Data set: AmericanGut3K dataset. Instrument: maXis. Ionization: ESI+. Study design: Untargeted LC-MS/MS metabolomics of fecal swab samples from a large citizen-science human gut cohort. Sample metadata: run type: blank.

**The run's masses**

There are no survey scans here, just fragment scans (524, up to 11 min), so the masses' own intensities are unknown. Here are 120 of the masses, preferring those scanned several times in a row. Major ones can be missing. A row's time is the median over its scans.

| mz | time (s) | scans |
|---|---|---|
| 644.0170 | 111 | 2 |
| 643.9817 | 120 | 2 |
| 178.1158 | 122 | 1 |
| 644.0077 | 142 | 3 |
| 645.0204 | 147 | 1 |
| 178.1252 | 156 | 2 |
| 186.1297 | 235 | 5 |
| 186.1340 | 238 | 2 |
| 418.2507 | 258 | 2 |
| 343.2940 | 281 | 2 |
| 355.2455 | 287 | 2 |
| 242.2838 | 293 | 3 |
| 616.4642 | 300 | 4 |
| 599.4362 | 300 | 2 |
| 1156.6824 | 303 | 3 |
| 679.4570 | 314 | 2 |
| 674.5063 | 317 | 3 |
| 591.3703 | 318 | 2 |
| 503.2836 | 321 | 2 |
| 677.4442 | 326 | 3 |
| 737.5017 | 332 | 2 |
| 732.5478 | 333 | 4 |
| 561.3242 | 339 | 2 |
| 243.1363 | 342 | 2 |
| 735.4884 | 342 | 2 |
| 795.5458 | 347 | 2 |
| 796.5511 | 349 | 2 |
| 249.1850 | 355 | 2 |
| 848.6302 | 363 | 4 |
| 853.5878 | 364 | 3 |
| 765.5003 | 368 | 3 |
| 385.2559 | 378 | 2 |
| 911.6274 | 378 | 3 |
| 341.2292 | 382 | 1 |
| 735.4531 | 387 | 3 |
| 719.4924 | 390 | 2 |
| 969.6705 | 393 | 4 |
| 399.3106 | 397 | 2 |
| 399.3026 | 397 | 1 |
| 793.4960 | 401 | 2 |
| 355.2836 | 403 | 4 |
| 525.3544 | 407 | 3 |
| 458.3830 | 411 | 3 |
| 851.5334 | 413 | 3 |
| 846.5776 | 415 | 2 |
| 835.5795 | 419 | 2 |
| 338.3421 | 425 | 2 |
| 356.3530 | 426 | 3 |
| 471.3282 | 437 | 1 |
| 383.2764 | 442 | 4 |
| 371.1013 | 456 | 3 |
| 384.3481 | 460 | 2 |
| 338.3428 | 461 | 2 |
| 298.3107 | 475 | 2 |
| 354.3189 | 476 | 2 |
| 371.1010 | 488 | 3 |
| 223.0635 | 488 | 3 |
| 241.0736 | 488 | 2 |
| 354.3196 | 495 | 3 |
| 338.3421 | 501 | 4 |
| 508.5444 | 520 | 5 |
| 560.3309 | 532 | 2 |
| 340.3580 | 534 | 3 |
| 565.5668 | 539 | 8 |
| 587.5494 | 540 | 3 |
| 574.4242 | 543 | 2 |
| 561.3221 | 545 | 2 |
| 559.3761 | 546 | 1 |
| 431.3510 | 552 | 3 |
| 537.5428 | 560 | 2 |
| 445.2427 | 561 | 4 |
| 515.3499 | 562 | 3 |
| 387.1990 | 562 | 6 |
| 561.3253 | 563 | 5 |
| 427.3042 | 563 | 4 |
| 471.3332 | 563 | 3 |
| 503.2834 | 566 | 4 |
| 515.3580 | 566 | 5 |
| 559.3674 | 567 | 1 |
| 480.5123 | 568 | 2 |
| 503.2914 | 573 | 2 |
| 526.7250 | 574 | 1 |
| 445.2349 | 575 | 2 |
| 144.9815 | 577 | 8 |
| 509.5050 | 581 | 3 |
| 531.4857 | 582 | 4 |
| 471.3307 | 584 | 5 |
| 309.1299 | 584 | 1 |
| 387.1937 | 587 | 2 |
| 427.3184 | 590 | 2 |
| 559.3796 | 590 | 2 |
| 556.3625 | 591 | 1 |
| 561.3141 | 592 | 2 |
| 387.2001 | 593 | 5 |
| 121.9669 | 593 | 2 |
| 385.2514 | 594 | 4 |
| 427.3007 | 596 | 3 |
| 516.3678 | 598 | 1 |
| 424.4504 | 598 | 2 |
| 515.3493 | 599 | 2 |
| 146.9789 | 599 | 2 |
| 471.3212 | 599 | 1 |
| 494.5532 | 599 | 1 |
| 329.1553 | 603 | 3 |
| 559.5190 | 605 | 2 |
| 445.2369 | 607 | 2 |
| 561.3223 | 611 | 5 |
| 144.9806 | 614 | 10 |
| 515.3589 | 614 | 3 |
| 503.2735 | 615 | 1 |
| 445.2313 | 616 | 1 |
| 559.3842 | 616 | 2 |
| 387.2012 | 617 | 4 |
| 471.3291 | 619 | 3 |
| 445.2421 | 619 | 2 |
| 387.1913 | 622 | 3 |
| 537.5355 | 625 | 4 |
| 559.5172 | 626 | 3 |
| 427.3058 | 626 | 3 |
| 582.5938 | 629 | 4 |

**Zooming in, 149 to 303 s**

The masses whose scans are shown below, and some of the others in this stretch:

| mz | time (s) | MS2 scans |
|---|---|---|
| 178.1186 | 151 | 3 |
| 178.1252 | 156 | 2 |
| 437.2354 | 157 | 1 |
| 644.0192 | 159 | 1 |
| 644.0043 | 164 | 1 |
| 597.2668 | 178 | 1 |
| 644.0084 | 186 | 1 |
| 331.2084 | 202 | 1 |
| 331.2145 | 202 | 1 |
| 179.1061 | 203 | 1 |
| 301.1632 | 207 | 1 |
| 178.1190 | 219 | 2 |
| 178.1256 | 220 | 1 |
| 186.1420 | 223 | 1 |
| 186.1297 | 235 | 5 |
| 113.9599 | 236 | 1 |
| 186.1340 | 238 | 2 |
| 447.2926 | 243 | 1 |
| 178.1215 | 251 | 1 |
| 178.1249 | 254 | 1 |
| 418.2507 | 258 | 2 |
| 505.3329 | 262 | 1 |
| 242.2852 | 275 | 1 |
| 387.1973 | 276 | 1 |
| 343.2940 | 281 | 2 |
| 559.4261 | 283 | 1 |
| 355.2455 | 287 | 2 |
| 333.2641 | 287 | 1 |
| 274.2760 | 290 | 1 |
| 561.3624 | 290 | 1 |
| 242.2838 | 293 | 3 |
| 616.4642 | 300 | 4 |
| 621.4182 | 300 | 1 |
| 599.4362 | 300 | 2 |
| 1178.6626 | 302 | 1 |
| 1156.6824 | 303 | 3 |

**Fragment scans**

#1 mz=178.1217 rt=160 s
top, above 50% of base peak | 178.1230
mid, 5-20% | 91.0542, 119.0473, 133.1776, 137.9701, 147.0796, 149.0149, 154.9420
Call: Composition C11H16NO+; not identified further. This scan alone may not settle the call.

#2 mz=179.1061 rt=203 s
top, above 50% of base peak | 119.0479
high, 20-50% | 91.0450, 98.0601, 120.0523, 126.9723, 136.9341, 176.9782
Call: Likely formula C11H14O2 ([M+H]+, ion C11H15O2+).

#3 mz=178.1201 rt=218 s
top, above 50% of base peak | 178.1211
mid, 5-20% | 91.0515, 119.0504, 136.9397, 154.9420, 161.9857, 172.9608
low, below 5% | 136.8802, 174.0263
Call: Ion formula probably C9H17NNaO+. This scan alone may not settle the call.

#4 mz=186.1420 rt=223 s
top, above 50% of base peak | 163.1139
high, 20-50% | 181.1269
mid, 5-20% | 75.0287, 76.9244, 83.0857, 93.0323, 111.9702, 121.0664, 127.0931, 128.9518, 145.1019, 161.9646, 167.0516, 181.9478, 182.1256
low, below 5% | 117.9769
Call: Small ions: 145.1019 C11H13+. No formula scored well. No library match.

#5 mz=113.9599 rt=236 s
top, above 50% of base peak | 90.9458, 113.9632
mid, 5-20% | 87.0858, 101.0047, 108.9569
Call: Likely inorganic or metal-containing ion. Estimated probability 0.80.

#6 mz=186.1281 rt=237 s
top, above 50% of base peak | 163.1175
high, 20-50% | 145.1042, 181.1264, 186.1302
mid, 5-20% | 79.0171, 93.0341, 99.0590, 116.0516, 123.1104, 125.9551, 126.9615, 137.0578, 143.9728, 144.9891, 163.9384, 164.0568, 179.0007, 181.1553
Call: No formula scored well. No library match.

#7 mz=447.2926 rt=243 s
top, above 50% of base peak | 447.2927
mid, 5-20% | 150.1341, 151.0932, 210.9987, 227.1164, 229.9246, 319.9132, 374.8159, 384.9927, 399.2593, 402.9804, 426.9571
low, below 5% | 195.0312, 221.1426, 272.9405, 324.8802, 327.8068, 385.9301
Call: Ion formula probably C21H44NaO8+. This ion alone may not settle the call.

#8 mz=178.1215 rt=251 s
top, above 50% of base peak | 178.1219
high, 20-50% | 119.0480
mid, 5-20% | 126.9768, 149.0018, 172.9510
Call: Ion formula probably C11H16NO+. This scan alone may not settle the call. Estimated probability 0.72.
Peak assignments:
178.1219 C11H16NO+ (precursor)
119.0480 C8H7O+ (C3H9N lost)
Candidates for C11H16NO [M]+, with the chance of each:
(2-formylphenyl)methyl-trimethylazanium, C[N+](C)(C)Cc1ccccc1C=O: 16%
[(E)-2-(4-hydroxyphenyl)ethenyl]-trimethylazanium, C[N+](C)(C)C=Cc1ccc(O)cc1: 4%
trimethyl(phenacyl)azanium, C[N+](C)(C)CC(=O)c1ccccc1: 3%
trimethyl-(4-methylbenzoyl)azanium, Cc1ccc(C(=O)[N+](C)(C)C)cc1: 3%
none of these: 74%

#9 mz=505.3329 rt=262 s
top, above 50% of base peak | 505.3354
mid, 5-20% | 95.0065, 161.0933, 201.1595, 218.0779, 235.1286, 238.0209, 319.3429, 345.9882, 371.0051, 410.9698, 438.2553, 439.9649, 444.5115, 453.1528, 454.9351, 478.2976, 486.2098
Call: Ion formula probably C24H50NaO9+. This ion alone may not settle the call.

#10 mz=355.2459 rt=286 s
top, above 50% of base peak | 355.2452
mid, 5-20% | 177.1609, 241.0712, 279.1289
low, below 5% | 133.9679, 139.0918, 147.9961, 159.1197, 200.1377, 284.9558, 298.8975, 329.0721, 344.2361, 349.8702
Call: Composition C18H36NaO5+; not identified further. This ion alone may not settle the call.

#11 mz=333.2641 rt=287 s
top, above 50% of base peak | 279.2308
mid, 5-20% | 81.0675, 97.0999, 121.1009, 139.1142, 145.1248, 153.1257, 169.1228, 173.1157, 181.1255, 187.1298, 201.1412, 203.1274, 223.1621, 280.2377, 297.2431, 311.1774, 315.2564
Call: Likely formula C18H36O5 ([M+H]+, ion C18H37O5+). Estimated probability 0.80. Likely class: Fatty Acyls.
Peak assignments:
297.2431 C18H33O3+ (2 H2O lost)
279.2308 C18H31O2+ (3 H2O lost)
203.1274 C10H19O4+
169.1228 C10H17O2+
121.1009 C9H13+

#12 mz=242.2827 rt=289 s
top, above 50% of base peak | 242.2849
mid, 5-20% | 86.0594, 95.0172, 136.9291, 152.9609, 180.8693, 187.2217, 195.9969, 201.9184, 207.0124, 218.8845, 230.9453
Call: Ion formula probably C16H36N+. This scan alone may not settle the call.

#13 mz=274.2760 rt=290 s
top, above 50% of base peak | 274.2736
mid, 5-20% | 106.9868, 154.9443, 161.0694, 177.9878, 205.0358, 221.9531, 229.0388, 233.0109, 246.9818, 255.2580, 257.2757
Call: Ion formula probably C16H36NO2+. This scan alone may not settle the call.

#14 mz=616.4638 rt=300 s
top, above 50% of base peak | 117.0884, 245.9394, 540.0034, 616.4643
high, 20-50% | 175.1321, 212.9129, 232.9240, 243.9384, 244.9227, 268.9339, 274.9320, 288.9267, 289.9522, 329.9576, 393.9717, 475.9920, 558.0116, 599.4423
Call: Ion formula probably C30H66NO11+. This scan alone may not settle the call. Some main peaks are unassigned, so the spectrum may be mixed.

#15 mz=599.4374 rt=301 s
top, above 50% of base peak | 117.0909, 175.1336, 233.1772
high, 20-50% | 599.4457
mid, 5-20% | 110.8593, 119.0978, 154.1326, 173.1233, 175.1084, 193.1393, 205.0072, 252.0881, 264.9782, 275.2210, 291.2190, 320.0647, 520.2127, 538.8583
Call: Tentatively PPG (10), CC(O)COC(C)COC(C)COC(C)COC(C)COC(C)COC(C)COC(C)COC(C)COC(C)CO (C30H62O11, [M+H]+). Estimated probability 0.63. Likely class: Organooxygen compounds.
Peak assignments:
275.2210 C15H31O4+
175.1336 C9H19O3+
117.0909 C6H13O2+
Candidates for C30H62O11 [M+H]+, with the chance of each:
PPG (10), CC(O)COC(C)COC(C)COC(C)COC(C)COC(C)COC(C)COC(C)COC(C)COC(C)CO: 63%
CC(O)COC(C)COC(C)COC(C)COC(C)COCC(C)OCC(C)OCC(C)OCC(C)OCC(C)O: 18%
none of these: 19%

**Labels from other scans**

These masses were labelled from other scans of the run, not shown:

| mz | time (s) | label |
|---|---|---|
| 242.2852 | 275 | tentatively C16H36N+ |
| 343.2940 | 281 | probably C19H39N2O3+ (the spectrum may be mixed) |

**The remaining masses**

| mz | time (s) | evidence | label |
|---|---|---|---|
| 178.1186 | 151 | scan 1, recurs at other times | probably C11H16NO+ (perhaps background, or a peak's tail) |
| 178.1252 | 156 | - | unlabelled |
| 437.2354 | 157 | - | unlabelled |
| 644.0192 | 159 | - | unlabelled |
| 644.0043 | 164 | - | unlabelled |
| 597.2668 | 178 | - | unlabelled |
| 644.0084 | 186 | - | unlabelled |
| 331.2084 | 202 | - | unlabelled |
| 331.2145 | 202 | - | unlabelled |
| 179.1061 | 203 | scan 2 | probably C11H14O2 [M+H]+ |
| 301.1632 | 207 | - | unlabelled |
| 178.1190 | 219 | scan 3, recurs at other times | tentatively C9H17NNaO+ (perhaps background, or a peak's tail) |
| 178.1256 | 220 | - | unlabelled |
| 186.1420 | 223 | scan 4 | unlabelled |
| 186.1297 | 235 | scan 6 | unlabelled |
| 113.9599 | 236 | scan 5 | probably an inorganic or metal-containing ion |
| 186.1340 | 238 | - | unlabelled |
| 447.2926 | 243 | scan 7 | tentatively C21H44NaO8+ |
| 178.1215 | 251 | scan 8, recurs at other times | tentatively C11H16NO+ (perhaps background, or a peak's tail) |
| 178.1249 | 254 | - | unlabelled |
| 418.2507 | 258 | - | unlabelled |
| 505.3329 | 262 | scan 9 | tentatively C24H50NaO9+ |
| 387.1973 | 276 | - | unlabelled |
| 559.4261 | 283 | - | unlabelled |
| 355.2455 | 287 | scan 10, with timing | probably [M+Na]+ of the molecule that gives 333.2641 (C18H36O5) |
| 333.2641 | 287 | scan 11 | probably C18H36O5 [M+H]+ |
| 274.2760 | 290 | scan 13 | tentatively C16H36NO2+ |
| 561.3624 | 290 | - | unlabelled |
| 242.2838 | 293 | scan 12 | tentatively C16H36N+ |
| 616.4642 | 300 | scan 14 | tentatively C30H66NO11+ (the spectrum may be mixed) |
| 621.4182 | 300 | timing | probably [M+Na]+ of the molecule that gives 599.4362 (tentatively PPG (10)), usually a lab contaminant |
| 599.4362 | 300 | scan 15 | tentatively PPG (10), C30H62O11 [M+H]+, usually a lab contaminant |
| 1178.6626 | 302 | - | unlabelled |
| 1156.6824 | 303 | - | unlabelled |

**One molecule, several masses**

- At 287 s, 2 masses probably come from one molecule, C18H36O5: 333.2641 [M+H]+ and 355.2455 [M+Na]+.
- At 300 s, 2 masses probably come from one molecule, tentatively PPG (10) (C30H62O11), usually a lab contaminant: 599.4362 [M+H]+ and 621.4182 [M+Na]+.